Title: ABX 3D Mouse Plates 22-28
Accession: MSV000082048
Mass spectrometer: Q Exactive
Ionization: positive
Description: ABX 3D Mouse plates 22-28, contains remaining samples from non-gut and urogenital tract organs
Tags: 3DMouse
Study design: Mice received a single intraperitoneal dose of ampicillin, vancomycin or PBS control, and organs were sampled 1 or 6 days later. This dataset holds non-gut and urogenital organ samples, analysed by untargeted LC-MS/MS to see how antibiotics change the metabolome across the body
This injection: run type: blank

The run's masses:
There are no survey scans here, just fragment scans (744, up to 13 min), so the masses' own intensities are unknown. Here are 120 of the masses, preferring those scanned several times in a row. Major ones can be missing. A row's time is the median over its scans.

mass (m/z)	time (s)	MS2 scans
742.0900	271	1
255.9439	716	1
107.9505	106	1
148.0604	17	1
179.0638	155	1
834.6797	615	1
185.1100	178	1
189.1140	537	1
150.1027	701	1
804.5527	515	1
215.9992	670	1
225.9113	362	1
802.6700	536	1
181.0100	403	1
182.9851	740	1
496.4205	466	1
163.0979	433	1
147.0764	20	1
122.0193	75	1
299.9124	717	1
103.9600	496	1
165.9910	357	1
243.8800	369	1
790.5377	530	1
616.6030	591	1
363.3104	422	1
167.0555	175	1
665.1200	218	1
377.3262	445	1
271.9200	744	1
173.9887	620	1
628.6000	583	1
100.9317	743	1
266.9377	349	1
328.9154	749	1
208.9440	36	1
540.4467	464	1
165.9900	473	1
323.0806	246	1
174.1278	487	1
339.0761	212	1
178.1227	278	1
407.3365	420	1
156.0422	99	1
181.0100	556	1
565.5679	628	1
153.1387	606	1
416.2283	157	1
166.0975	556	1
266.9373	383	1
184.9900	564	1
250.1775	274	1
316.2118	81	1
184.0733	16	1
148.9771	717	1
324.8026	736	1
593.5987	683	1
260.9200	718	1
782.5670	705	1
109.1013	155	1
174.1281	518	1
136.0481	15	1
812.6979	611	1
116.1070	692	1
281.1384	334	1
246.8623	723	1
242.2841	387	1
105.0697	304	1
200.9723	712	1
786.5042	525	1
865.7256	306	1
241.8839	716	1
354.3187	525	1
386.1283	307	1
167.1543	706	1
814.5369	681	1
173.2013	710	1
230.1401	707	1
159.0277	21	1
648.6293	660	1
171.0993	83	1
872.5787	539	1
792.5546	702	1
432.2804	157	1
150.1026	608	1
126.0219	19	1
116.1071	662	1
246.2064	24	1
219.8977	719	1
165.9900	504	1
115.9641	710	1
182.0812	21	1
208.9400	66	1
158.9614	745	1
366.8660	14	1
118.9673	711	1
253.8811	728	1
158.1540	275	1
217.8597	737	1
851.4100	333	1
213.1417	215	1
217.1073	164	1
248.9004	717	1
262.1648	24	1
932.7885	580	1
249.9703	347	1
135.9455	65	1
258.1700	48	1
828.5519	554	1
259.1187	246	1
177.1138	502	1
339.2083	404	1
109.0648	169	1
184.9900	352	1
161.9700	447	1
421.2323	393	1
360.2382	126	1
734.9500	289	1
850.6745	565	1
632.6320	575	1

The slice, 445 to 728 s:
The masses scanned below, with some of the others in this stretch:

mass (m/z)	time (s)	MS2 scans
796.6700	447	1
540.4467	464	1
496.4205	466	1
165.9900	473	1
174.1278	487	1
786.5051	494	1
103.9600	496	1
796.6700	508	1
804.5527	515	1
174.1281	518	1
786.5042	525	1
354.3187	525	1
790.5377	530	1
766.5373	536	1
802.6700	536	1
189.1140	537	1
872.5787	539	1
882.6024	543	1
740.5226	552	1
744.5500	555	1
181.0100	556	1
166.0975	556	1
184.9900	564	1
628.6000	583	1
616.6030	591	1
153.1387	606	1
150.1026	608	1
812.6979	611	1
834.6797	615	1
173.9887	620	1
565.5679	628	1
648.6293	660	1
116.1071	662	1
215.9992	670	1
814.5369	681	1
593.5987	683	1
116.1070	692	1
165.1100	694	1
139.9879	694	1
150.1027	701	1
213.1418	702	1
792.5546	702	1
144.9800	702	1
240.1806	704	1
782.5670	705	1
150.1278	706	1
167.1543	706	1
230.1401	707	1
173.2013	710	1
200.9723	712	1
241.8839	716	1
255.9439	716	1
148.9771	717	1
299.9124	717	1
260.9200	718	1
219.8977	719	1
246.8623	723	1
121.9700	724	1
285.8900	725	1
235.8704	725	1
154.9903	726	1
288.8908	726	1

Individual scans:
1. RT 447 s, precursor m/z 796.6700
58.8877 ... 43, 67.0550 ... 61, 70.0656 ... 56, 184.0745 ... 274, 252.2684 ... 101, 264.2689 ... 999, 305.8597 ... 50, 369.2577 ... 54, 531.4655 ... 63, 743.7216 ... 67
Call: Likely formula C47H89NO8 ([M+H]+, ion C47H90NO8+). Likely class: Sphingolipids.
Assigned peaks:
- 67.0550 C5H7+
- 70.0656 C4H8N+
- 252.2684 C17H34N+
- 264.2689 C18H34N+
- 369.2577 C28H33+

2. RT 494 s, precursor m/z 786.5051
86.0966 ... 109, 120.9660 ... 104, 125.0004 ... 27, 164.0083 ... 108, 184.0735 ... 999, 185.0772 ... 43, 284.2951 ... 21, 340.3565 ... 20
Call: Tentative composition C43H74NNaO8P+. Likely class: Glycerophospholipids.
Assigned peaks:
- 86.0966 C5H12N+
- 164.0083 C2H8NNaO4P+

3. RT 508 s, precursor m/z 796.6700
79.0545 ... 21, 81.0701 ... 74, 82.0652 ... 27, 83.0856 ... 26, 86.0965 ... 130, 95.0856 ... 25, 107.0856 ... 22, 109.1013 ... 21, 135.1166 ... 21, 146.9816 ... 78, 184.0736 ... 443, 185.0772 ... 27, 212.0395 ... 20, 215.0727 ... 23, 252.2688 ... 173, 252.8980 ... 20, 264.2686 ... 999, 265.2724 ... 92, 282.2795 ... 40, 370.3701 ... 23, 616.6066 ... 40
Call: Unassigned.

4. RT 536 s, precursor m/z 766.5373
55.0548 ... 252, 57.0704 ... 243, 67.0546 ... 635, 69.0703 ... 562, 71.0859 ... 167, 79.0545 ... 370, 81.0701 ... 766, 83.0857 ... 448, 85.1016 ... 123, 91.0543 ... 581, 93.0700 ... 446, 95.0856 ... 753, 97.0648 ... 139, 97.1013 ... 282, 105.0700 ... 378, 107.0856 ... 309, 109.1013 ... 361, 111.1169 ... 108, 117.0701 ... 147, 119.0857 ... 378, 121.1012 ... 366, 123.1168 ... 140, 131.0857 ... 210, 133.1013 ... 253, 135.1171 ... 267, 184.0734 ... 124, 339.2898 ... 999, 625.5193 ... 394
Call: Ion formula C43H77NO8P+; adduct and structure open. Likely class: Glycerophospholipids.
Assigned peaks:
- 55.0548 C4H7+
- 57.0704 C4H9+
- 67.0546 C5H7+
- 69.0703 C5H9+
- 71.0859 C5H11+
- 79.0545 C6H7+
- 81.0701 C6H9+
- 83.0857 C6H11+
- 85.1016 C6H13+
- 91.0543 C7H7+
- 93.0700 C7H9+
- 95.0856 C7H11+
- 97.0648 C6H9O+
- 97.1013 C7H13+
- 105.0700 C8H9+
- 107.0856 C8H11+
- 109.1013 C8H13+
- 111.1169 C8H15+
- 117.0701 C9H9+
- 119.0857 C9H11+
- 121.1012 C9H13+
- 123.1168 C9H15+
- 131.0857 C10H11+
- 133.1013 C10H13+
- 135.1171 C10H15+
- 184.0734 C5H15NO4P+
- 339.2898 C21H39O3+
- 625.5193 C41H69O4+

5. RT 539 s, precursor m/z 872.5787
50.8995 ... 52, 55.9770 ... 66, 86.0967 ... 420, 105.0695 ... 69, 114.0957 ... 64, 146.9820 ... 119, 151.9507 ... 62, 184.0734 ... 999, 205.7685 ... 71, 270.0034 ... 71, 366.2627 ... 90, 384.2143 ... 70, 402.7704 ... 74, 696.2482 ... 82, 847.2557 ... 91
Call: No annotation.

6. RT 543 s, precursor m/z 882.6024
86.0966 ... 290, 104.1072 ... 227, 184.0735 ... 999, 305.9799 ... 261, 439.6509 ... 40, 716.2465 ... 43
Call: Level 3: PC 44:10 | C52H84NO8P | [M+H]+. Sum composition; the individual chains are not resolved.
Assigned peaks:
- 86.0966 C5H12N+
- 104.1072 C5H14NO+
- 184.0735 C5H15NO4P+

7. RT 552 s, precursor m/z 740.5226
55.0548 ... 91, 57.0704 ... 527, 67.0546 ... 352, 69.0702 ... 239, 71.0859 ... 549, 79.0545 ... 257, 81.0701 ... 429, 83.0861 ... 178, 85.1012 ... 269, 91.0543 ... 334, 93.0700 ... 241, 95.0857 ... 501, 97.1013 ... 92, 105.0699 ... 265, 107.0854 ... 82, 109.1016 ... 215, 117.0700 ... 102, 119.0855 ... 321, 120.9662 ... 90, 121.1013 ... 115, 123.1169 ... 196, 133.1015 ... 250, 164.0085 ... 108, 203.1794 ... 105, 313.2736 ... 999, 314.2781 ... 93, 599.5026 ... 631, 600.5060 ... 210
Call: Ion formula C41H75NO8P+; adduct and structure open.
Assigned peaks:
- 55.0548 C4H7+
- 57.0704 C4H9+
- 67.0546 C5H7+
- 69.0702 C5H9+
- 71.0859 C5H11+
- 79.0545 C6H7+
- 81.0701 C6H9+
- 83.0861 C6H11+
- 85.1012 C6H13+
- 91.0543 C7H7+
- 93.0700 C7H9+
- 95.0857 C7H11+
- 97.1013 C7H13+
- 105.0699 C8H9+
- 107.0854 C8H11+
- 109.1016 C8H13+
- 117.0700 C9H9+
- 119.0855 C9H11+
- 121.1013 C9H13+
- 123.1169 C9H15+
- 133.1015 C10H13+
- 203.1794 C15H23+
- 313.2736 C19H37O3+
- 599.5026 C39H67O4+

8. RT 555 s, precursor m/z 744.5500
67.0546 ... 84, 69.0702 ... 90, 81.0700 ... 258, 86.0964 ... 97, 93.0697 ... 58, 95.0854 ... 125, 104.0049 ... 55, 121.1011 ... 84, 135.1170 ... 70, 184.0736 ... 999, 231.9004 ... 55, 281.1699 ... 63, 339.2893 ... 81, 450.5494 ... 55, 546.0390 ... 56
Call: No confident match or formula.

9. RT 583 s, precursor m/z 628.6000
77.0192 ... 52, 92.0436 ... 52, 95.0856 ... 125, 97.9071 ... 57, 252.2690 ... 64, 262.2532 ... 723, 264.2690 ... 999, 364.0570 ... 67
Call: ceramide; Cer 42:3;O2; C42H79NO3; [M+H-H2O]+.
Assigned peaks:
- 95.0856 C7H11+
- 252.2690 C17H34N+
- 262.2532 C18H32N+
- 264.2690 C18H34N+

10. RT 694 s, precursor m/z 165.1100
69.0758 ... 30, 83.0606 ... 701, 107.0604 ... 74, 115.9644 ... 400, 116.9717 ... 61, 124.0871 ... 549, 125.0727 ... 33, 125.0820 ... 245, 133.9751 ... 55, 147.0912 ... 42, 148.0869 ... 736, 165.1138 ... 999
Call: Possibly a dimer of the ion at 83.0606.

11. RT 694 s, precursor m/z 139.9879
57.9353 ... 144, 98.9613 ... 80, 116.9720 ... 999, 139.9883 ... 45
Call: Likely inorganic or metal-containing ion.

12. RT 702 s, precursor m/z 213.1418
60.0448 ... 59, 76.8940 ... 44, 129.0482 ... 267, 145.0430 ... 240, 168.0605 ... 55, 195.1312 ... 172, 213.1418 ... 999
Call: Neutral losses: H2O to 195.1312.

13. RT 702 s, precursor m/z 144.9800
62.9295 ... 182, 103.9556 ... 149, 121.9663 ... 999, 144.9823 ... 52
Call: Likely inorganic or metal-containing ion. This scan alone may not settle the call.

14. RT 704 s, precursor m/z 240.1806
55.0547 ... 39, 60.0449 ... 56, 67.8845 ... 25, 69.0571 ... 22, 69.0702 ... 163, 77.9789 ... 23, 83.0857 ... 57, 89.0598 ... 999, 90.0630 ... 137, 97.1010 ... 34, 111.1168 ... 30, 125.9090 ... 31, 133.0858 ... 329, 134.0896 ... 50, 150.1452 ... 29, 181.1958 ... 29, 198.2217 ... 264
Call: Tentatively 3,6,9,12-Tetraoxatetradecan-1-ol, CCOCCOCCOCCOCCO (C10H22O5, [M+NH4]+).
Possible structures for C10H22O5 [M+NH4]+ (probability):
- 3,6,9,12-Tetraoxatetradecan-1-ol, CCOCCOCCOCCOCCO, p=54%
- none of these, p=46%
Assigned peaks:
- 69.0702 C5H9+
- 83.0857 C6H11+
- 89.0598 C4H9O2+

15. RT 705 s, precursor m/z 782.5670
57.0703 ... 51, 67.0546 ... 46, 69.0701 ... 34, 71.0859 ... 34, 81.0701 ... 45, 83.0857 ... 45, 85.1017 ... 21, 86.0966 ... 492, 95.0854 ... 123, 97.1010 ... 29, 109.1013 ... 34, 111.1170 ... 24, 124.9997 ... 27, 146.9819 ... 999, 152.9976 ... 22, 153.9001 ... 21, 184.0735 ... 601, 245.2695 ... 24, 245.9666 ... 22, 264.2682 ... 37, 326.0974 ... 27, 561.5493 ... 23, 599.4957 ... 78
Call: Likely formula C42H82NO8P ([M+Na]+, ion C42H82NNaO8P+).
Assigned peaks:
- 57.0703 C4H9+
- 67.0546 C5H7+
- 81.0701 C6H9+
- 83.0857 C6H11+
- 86.0966 C5H12N+
- 95.0854 C7H11+
- 146.9819 C2H5NaO4P+

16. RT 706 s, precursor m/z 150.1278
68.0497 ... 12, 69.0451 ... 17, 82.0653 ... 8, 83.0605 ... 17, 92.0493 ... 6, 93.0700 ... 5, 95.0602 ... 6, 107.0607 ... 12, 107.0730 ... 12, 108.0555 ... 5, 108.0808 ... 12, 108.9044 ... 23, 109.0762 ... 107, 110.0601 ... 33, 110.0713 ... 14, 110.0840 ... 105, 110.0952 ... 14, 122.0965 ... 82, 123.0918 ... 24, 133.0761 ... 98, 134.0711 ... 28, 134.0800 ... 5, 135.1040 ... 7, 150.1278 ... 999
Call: Ion formula C10H16N+; adduct and structure open.

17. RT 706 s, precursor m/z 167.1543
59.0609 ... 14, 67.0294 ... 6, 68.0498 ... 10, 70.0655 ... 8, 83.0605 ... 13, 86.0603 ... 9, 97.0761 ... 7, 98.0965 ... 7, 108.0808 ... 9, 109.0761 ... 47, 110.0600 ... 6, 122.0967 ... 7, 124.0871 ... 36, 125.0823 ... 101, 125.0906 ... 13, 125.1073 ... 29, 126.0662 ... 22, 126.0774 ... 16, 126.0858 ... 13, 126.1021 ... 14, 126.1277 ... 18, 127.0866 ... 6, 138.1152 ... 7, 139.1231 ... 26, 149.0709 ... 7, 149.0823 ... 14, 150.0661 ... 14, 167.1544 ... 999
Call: Ion formula C10H19N2+; adduct and structure open. This ion alone may not settle the call.

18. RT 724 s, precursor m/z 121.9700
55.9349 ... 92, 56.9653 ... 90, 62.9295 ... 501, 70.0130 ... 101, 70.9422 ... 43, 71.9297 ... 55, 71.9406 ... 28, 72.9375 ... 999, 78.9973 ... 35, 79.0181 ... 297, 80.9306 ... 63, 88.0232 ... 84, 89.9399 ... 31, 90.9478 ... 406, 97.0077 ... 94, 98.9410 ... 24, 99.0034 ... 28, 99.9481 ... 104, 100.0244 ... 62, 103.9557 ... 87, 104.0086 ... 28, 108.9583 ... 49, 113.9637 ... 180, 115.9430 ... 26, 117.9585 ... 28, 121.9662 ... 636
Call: Likely inorganic or metal-containing ion.

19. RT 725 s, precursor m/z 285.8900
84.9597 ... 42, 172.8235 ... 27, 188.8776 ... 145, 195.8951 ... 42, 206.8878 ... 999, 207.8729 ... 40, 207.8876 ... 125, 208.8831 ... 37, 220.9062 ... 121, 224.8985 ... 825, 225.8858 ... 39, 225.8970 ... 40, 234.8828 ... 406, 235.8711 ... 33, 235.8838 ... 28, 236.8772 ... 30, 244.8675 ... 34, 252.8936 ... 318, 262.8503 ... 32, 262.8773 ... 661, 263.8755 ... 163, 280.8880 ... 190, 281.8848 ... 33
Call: Likely inorganic or metal-containing ion.

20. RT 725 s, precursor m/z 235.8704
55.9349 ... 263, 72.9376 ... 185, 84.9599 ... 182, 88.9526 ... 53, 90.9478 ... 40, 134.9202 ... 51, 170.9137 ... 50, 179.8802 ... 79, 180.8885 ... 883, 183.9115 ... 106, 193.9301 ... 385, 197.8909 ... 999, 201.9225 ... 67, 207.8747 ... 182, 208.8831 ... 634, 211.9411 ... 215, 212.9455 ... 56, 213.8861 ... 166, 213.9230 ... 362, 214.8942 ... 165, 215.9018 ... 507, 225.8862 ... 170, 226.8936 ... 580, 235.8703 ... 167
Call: Likely inorganic or metal-containing ion.

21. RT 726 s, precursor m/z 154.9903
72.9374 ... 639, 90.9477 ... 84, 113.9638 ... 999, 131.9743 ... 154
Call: Likely inorganic or metal-containing ion.

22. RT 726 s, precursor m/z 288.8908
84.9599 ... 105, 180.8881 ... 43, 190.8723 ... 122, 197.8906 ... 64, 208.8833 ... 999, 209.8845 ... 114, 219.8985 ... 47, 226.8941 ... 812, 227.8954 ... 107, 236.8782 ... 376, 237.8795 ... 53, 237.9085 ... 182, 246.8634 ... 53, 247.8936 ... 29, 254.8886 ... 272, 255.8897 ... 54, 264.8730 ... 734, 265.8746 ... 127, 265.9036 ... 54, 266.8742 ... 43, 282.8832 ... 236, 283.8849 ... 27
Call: Likely inorganic or metal-containing ion.

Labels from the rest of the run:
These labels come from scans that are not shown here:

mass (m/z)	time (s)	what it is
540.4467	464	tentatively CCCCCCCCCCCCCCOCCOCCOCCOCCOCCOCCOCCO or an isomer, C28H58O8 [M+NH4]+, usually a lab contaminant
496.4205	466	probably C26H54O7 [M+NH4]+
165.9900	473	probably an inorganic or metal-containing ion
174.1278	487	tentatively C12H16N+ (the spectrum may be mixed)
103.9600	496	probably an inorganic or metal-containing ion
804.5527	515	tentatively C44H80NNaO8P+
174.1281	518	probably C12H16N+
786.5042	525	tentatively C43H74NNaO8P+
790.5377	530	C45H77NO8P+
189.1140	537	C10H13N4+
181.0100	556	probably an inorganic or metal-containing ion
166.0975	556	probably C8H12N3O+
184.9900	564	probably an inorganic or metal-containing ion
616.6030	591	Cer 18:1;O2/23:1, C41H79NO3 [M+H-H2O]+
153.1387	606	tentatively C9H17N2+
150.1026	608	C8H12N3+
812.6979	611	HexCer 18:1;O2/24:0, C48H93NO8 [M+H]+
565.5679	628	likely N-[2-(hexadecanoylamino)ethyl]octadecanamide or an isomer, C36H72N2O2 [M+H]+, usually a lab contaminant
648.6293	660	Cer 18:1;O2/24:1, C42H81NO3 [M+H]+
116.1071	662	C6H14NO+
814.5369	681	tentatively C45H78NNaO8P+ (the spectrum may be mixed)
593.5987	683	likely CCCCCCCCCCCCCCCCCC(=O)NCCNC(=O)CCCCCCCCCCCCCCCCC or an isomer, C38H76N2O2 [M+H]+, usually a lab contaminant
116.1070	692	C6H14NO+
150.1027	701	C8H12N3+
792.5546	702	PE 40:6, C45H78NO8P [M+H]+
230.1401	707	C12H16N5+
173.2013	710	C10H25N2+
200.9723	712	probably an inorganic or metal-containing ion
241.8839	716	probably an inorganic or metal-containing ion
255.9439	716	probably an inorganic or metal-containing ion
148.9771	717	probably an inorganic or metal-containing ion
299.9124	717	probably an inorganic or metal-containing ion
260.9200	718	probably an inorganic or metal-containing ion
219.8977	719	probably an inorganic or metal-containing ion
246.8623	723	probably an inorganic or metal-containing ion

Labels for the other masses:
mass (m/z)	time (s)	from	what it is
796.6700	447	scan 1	probably C47H89NO8 [M+H]+
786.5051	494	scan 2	tentatively C43H74NNaO8P+
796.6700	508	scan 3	unknown
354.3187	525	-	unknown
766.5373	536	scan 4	C43H77NO8P+
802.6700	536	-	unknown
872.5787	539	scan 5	unknown
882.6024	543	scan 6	PC 44:10, C52H84NO8P [M+H]+
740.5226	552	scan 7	C41H75NO8P+
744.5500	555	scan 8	unknown
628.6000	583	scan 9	Cer 42:3;O2, C42H79NO3 [M+H-H2O]+
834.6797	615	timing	probably [M+Na]+ of the molecule that gives 812.6979 (HexCer 18:1;O2/24:0)
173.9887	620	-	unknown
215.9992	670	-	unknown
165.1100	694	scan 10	unknown
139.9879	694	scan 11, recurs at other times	probably an inorganic or metal-containing ion (perhaps background, or a peak's tail)
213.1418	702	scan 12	unknown
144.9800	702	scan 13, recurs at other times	probably an inorganic or metal-containing ion (perhaps background, or a peak's tail)
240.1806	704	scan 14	tentatively 3,6,9,12-Tetraoxatetradecan-1-ol, C10H22O5 [M+NH4]+, usually a lab contaminant
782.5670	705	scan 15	probably C42H82NO8P [M+Na]+
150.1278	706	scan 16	probably C10H16N+
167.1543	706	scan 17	probably C10H19N2+
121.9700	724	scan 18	probably an inorganic or metal-containing ion
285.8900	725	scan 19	probably an inorganic or metal-containing ion
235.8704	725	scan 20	probably an inorganic or metal-containing ion
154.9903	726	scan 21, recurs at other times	probably an inorganic or metal-containing ion (perhaps background, or a peak's tail)
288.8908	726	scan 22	probably an inorganic or metal-containing ion

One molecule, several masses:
- At 611 s, 2 masses probably come from one molecule, HexCer 18:1;O2/24:0 (C48H93NO8): 812.6979 [M+H]+ and 834.6797 [M+Na]+.